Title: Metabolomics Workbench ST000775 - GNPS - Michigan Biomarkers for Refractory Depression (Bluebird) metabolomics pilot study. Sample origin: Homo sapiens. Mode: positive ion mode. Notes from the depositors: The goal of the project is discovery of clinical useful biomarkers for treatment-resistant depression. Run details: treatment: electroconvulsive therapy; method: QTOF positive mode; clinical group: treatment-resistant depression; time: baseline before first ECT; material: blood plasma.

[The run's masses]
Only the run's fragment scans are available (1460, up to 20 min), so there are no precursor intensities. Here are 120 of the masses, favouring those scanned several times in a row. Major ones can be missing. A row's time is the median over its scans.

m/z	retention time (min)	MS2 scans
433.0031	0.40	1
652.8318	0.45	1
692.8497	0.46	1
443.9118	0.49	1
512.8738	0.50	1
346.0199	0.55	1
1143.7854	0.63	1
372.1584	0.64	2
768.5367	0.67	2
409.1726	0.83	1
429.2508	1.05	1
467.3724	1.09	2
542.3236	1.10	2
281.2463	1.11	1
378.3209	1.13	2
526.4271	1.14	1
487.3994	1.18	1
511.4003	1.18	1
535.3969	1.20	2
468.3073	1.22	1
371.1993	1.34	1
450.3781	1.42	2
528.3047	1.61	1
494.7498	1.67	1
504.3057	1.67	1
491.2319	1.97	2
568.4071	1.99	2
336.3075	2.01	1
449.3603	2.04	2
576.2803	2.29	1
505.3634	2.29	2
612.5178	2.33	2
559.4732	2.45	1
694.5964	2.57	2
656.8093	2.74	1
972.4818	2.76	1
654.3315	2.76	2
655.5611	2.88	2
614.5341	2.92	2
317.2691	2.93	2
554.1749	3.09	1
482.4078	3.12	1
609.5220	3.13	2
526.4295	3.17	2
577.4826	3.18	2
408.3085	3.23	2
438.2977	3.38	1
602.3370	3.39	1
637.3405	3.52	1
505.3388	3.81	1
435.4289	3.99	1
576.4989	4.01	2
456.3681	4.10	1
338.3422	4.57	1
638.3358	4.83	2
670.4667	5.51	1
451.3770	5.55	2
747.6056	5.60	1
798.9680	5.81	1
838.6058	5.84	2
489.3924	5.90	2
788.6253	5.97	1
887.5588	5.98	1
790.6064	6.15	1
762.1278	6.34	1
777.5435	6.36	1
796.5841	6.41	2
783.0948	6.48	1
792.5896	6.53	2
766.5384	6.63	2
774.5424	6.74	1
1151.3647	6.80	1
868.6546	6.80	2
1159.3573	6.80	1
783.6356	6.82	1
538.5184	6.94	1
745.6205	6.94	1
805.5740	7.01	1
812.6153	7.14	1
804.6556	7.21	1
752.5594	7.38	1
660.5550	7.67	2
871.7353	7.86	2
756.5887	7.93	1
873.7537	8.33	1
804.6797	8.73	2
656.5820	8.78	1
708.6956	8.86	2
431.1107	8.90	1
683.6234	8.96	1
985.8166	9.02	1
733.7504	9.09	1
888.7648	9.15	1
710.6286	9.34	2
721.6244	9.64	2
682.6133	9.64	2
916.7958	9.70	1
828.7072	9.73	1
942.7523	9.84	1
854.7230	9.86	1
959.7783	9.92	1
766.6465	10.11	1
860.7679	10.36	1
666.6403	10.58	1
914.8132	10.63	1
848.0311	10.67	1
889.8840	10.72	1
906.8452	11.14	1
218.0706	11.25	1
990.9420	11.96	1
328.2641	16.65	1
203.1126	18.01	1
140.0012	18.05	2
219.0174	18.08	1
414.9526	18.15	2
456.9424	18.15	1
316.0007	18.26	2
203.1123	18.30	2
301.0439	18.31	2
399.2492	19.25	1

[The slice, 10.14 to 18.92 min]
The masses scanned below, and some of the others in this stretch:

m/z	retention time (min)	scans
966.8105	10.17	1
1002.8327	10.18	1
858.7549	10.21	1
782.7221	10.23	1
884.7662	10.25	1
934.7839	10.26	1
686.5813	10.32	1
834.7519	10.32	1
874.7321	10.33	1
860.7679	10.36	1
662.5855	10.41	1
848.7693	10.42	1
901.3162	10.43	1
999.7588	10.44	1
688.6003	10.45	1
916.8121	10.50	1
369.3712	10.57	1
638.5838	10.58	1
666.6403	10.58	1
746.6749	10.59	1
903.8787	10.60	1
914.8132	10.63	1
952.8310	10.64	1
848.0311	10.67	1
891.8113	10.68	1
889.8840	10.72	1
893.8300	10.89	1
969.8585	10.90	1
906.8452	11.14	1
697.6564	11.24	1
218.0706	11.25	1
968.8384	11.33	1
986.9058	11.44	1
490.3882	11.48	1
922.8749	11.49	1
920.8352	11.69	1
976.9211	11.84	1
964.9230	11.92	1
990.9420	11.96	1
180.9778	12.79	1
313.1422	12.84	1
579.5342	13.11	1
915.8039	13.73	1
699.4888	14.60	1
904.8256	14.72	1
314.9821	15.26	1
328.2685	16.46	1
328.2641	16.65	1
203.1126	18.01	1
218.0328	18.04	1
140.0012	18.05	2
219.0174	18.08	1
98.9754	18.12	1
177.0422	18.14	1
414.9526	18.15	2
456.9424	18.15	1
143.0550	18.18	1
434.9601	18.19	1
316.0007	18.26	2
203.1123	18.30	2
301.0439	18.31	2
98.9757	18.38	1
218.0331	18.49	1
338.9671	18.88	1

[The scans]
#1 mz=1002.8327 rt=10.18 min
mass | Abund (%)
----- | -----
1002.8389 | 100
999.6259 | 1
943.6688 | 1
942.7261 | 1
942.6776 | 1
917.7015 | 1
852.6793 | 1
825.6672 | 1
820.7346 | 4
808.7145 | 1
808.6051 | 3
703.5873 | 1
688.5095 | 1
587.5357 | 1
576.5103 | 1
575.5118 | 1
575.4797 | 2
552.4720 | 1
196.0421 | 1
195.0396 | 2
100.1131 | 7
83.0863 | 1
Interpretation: Low-mass fragments fit 100.1131 C6H14N+, 83.0863 C6H11+.

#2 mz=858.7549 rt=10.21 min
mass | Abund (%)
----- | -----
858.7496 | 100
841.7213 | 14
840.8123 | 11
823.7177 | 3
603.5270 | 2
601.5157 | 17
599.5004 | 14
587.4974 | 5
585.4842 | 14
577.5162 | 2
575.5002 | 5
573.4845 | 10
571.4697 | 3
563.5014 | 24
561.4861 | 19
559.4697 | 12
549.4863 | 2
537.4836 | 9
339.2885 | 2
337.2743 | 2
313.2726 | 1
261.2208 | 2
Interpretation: The ion is C54H100NO6+. This scan alone may not settle the call.

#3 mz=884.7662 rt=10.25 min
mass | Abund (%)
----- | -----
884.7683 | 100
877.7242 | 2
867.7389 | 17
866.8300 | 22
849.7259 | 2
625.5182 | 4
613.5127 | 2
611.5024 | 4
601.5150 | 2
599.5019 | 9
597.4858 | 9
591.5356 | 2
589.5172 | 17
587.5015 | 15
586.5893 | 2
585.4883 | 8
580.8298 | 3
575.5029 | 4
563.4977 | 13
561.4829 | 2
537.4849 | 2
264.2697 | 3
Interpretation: The ion is C56H102NO6+. (p = 0.99). Likely class: Glycerolipids.
Peaks: 264.2697 C18H34N+; 575.5029 C37H67O4+; 585.4883 C38H65O4+; 587.5015 C38H67O4+; 589.5172 C38H69O4+; 591.5356 C38H71O4+; 597.4858 C39H65O4+; 599.5019 C39H67O4+; 611.5024 C40H67O4+; 625.5182 C41H69O4+; 884.7683 C56H102NO6+ precursor

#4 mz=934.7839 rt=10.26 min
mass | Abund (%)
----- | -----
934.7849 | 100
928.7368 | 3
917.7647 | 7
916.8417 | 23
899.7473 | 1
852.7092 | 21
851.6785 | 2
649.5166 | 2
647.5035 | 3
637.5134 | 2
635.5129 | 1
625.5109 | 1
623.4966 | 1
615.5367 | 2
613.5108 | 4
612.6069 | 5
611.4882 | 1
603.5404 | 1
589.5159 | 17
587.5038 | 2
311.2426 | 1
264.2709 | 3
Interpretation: The ion is C60H104NO6+. (p = 0.99). Likely class: Glycerolipids.
Peaks: 264.2709 C18H34N+; 587.5038 C38H67O4+; 613.5108 C39H67NO4+•; 615.5367 C40H71O4+; 647.5035 C43H67O4+; 649.5166 C43H69O4+; 852.7092 C54H94NO6+ (C6H10 lost); 917.7647 C60H101O6+ (NH3 lost); 934.7849 C60H104NO6+ precursor

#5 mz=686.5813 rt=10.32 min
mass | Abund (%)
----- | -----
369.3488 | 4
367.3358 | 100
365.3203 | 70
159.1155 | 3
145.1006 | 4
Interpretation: Tentative composition C47H76NO2+. This scan alone may not settle the call. (p = 0.58).
Peaks: 365.3203 C27H41+; 367.3358 C27H43+

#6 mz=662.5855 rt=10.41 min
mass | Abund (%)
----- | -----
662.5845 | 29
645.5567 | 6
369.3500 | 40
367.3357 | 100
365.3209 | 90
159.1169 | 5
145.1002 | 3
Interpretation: A weak lead: CE 18:4, C45H72O2, [M+NH4]+. (p = 0.67).
Peaks: 159.1169 C12H15+; 365.3209 C27H41+; 367.3357 C27H43+; 369.3500 C27H45+; 662.5845 C45H76NO2+ precursor

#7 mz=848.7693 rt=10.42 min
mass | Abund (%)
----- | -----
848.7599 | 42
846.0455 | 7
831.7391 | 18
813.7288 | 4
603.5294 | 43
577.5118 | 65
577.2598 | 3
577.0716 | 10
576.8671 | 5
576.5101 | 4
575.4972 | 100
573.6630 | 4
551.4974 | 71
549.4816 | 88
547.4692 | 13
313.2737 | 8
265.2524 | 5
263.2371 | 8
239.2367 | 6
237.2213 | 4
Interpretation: Tentative composition C53H102NO6+. Another ion of the same compound would help confirm this. Much of the strong signal is not assigned to this ion.

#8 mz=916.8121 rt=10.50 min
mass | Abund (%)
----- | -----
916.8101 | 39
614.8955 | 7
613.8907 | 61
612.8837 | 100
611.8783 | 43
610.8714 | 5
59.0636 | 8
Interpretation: Tentative composition C58H108NO6+. The selected precursor is its M+2 isotope peak.

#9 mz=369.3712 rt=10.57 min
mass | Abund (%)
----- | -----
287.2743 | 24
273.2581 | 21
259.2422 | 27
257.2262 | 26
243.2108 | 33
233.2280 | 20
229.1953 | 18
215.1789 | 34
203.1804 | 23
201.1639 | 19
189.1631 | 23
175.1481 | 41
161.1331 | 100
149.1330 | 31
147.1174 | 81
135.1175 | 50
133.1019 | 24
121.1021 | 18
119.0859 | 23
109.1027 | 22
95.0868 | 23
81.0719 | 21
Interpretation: Formula candidates: C24H49O2+ 0.48. Low-mass fragments fit 161.1331 C12H17+, 149.1330 C11H17+, 147.1174 C11H15+, 135.1175 C10H15+, 133.1019 C10H13+, 121.1021 C9H13+, 119.0859 C9H11+, 95.0868 C7H11+.

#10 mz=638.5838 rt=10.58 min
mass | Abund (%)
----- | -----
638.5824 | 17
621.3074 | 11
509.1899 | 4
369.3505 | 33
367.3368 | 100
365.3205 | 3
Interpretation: A weak lead: CE 16:2, C43H72O2, [M+NH4]+. This scan alone may not settle the call. (p = 0.61).
Peaks: 367.3368 C27H43+; 369.3505 C27H45+; 638.5824 C43H76NO2+ precursor

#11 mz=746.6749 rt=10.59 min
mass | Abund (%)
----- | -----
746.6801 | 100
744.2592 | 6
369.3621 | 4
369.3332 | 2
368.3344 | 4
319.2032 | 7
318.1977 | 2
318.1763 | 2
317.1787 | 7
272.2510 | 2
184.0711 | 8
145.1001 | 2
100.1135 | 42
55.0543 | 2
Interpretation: Tentative composition C51H88NO2+. This scan alone may not settle the call. (p = 0.74).
Peaks: 55.0543 C4H7+; 368.3344 C26H42N+; 746.6801 C51H88NO2+ precursor

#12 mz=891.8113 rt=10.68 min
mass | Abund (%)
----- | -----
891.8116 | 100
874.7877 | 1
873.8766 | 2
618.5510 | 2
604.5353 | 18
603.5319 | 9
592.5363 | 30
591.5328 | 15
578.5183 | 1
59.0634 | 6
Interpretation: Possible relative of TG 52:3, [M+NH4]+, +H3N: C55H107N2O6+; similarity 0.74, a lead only.

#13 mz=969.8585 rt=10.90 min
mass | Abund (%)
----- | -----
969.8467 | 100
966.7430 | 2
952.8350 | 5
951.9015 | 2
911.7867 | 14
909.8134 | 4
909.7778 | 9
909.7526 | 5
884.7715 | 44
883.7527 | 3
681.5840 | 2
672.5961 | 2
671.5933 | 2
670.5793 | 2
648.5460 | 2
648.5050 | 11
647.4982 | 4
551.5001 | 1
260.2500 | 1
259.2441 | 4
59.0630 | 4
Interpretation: Tentative composition C61H113N2O6+. Another ion of the same compound would help confirm this. (p = 0.66).
Peaks: 259.2441 C19H31+; 647.4982 C38H67N2O6+; 648.5050 C38H68N2O6+•; 670.5793 C43H76NO4+; 883.7527 C55H99N2O6+ (C6H14 lost); 884.7715 C56H102NO6+ (C5H11N lost); 909.7778 C58H103NO6+•; 911.7867 C57H103N2O6+ (C4H10 lost); 952.8350 C61H110NO6+ (NH3 lost)

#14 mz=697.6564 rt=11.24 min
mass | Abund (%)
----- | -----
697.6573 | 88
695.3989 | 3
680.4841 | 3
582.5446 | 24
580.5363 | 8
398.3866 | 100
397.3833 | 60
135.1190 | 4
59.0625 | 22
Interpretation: Formula candidates: C46H85N2O2+ 0.08.

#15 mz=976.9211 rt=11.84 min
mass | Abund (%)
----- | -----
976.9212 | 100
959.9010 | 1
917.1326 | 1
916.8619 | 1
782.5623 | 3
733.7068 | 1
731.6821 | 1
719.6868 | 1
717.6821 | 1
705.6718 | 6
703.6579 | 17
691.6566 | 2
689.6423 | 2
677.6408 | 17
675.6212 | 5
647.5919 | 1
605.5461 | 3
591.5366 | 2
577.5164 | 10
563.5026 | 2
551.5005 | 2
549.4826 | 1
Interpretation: The ion is C62H122NO6+. (p = 1.00). Likely class: Glycerolipids.
Peaks: 563.5026 C36H67O4+; 577.5164 C37H69O4+; 591.5366 C38H71O4+; 675.6212 C43H81NO4+•; 689.6423 C45H85O4+; 691.6566 C45H87O4+; 703.6579 C46H87O4+; 717.6821 C47H89O4+; 733.7068 C48H93O4+; 959.9010 C62H119O6+ (NH3 lost); 976.9212 C62H122NO6+ precursor

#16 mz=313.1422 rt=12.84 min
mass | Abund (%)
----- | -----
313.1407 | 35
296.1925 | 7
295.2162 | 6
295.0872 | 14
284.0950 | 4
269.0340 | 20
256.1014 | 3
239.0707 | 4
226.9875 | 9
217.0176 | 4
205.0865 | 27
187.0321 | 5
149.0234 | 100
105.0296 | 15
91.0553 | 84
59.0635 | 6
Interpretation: Formula candidates: C19H21O4+ 0.60. If right, neutral C19H20O4, [M+H]+. Under C19H21O4+: peaks explained: 239.0707 C15H11O3+, 205.0865 C12H13O3+, 149.0234 C8H5O3+, 91.0553 C7H7+.

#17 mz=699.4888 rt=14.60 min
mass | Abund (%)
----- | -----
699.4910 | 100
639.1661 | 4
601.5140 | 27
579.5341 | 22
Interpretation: Formula candidates: C37H73NaO8P+ 0.28. Neutral losses: H3PO4 to 601.5140.

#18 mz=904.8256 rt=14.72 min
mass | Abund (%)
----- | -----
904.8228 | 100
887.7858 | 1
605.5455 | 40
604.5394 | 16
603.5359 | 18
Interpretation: The ion is C57H108NO6+. The selected precursor is its M+2 isotope peak.

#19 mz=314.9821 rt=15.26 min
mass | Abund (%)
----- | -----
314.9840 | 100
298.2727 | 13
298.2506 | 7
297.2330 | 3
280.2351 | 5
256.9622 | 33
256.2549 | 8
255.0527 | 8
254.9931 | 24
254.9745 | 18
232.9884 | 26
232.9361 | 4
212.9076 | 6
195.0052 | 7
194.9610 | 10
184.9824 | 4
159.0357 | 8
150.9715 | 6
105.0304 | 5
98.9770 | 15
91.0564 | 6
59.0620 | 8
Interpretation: Likely metal adduct ion. (p = 0.58)

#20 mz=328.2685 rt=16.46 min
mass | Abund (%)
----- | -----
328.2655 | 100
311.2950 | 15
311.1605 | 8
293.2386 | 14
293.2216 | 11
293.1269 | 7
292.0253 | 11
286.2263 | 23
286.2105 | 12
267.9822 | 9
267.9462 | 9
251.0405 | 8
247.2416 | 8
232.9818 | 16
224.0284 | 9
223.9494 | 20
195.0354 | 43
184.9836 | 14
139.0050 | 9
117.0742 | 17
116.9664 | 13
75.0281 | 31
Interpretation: No confident match or formula.

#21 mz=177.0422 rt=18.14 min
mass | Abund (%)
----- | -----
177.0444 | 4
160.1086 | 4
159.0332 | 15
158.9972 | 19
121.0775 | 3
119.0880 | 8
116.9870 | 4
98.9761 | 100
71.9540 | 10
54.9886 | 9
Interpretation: Likely metal adduct ion. (p = 0.84)

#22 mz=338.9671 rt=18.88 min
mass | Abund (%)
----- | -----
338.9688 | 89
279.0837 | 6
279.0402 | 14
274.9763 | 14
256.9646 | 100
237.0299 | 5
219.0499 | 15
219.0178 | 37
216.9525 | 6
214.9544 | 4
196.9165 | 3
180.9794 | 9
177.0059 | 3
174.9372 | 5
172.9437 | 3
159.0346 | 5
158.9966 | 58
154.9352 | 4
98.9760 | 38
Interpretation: Likely inorganic or metal-containing ion. (p = 0.80)

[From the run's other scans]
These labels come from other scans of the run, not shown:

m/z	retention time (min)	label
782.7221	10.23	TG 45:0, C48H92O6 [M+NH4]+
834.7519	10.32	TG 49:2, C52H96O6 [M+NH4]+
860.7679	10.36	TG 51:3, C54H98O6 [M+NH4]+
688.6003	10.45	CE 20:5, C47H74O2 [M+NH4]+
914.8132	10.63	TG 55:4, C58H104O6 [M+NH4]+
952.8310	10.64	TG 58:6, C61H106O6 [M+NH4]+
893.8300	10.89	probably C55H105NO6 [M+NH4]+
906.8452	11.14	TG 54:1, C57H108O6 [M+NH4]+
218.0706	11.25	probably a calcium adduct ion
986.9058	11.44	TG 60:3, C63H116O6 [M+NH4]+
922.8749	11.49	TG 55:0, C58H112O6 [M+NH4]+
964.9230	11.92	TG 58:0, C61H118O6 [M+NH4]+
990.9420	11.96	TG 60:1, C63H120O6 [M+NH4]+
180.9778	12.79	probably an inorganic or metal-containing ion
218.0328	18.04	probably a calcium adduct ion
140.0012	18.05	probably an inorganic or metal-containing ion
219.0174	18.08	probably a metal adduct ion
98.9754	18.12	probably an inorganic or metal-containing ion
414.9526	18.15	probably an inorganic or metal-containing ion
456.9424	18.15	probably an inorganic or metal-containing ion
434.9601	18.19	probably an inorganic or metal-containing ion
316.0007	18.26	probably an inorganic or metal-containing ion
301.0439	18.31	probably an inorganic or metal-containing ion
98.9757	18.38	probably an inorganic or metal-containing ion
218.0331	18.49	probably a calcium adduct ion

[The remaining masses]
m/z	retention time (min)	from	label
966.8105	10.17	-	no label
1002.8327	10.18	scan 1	no label
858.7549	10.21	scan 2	probably C54H100NO6+
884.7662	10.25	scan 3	C56H102NO6+
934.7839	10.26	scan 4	C60H104NO6+
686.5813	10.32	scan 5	tentatively C47H76NO2+
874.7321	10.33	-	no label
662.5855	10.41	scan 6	tentatively CE 18:4, C45H72O2 [M+NH4]+
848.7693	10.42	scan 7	tentatively C53H102NO6+ (the spectrum may be mixed)
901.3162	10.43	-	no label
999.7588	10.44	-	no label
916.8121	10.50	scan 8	perhaps an isotope peak of C58H108NO6+
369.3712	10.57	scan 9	no label
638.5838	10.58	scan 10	tentatively CE 16:2, C43H72O2 [M+NH4]+
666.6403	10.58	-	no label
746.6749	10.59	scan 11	tentatively C51H88NO2+
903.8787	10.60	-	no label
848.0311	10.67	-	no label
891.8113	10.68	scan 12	no label
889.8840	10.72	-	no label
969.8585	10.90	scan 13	tentatively C61H113N2O6+
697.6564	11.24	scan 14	no label
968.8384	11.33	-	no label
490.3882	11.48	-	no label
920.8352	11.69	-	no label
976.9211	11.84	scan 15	C62H122NO6+
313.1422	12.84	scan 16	no label
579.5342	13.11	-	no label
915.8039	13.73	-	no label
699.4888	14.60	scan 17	no label
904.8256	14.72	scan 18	perhaps an isotope peak of C57H108NO6+
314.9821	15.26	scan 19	probably a metal adduct ion
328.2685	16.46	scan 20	no label
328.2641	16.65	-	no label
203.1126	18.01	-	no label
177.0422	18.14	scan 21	probably a metal adduct ion
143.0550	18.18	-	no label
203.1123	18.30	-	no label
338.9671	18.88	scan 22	probably an inorganic or metal-containing ion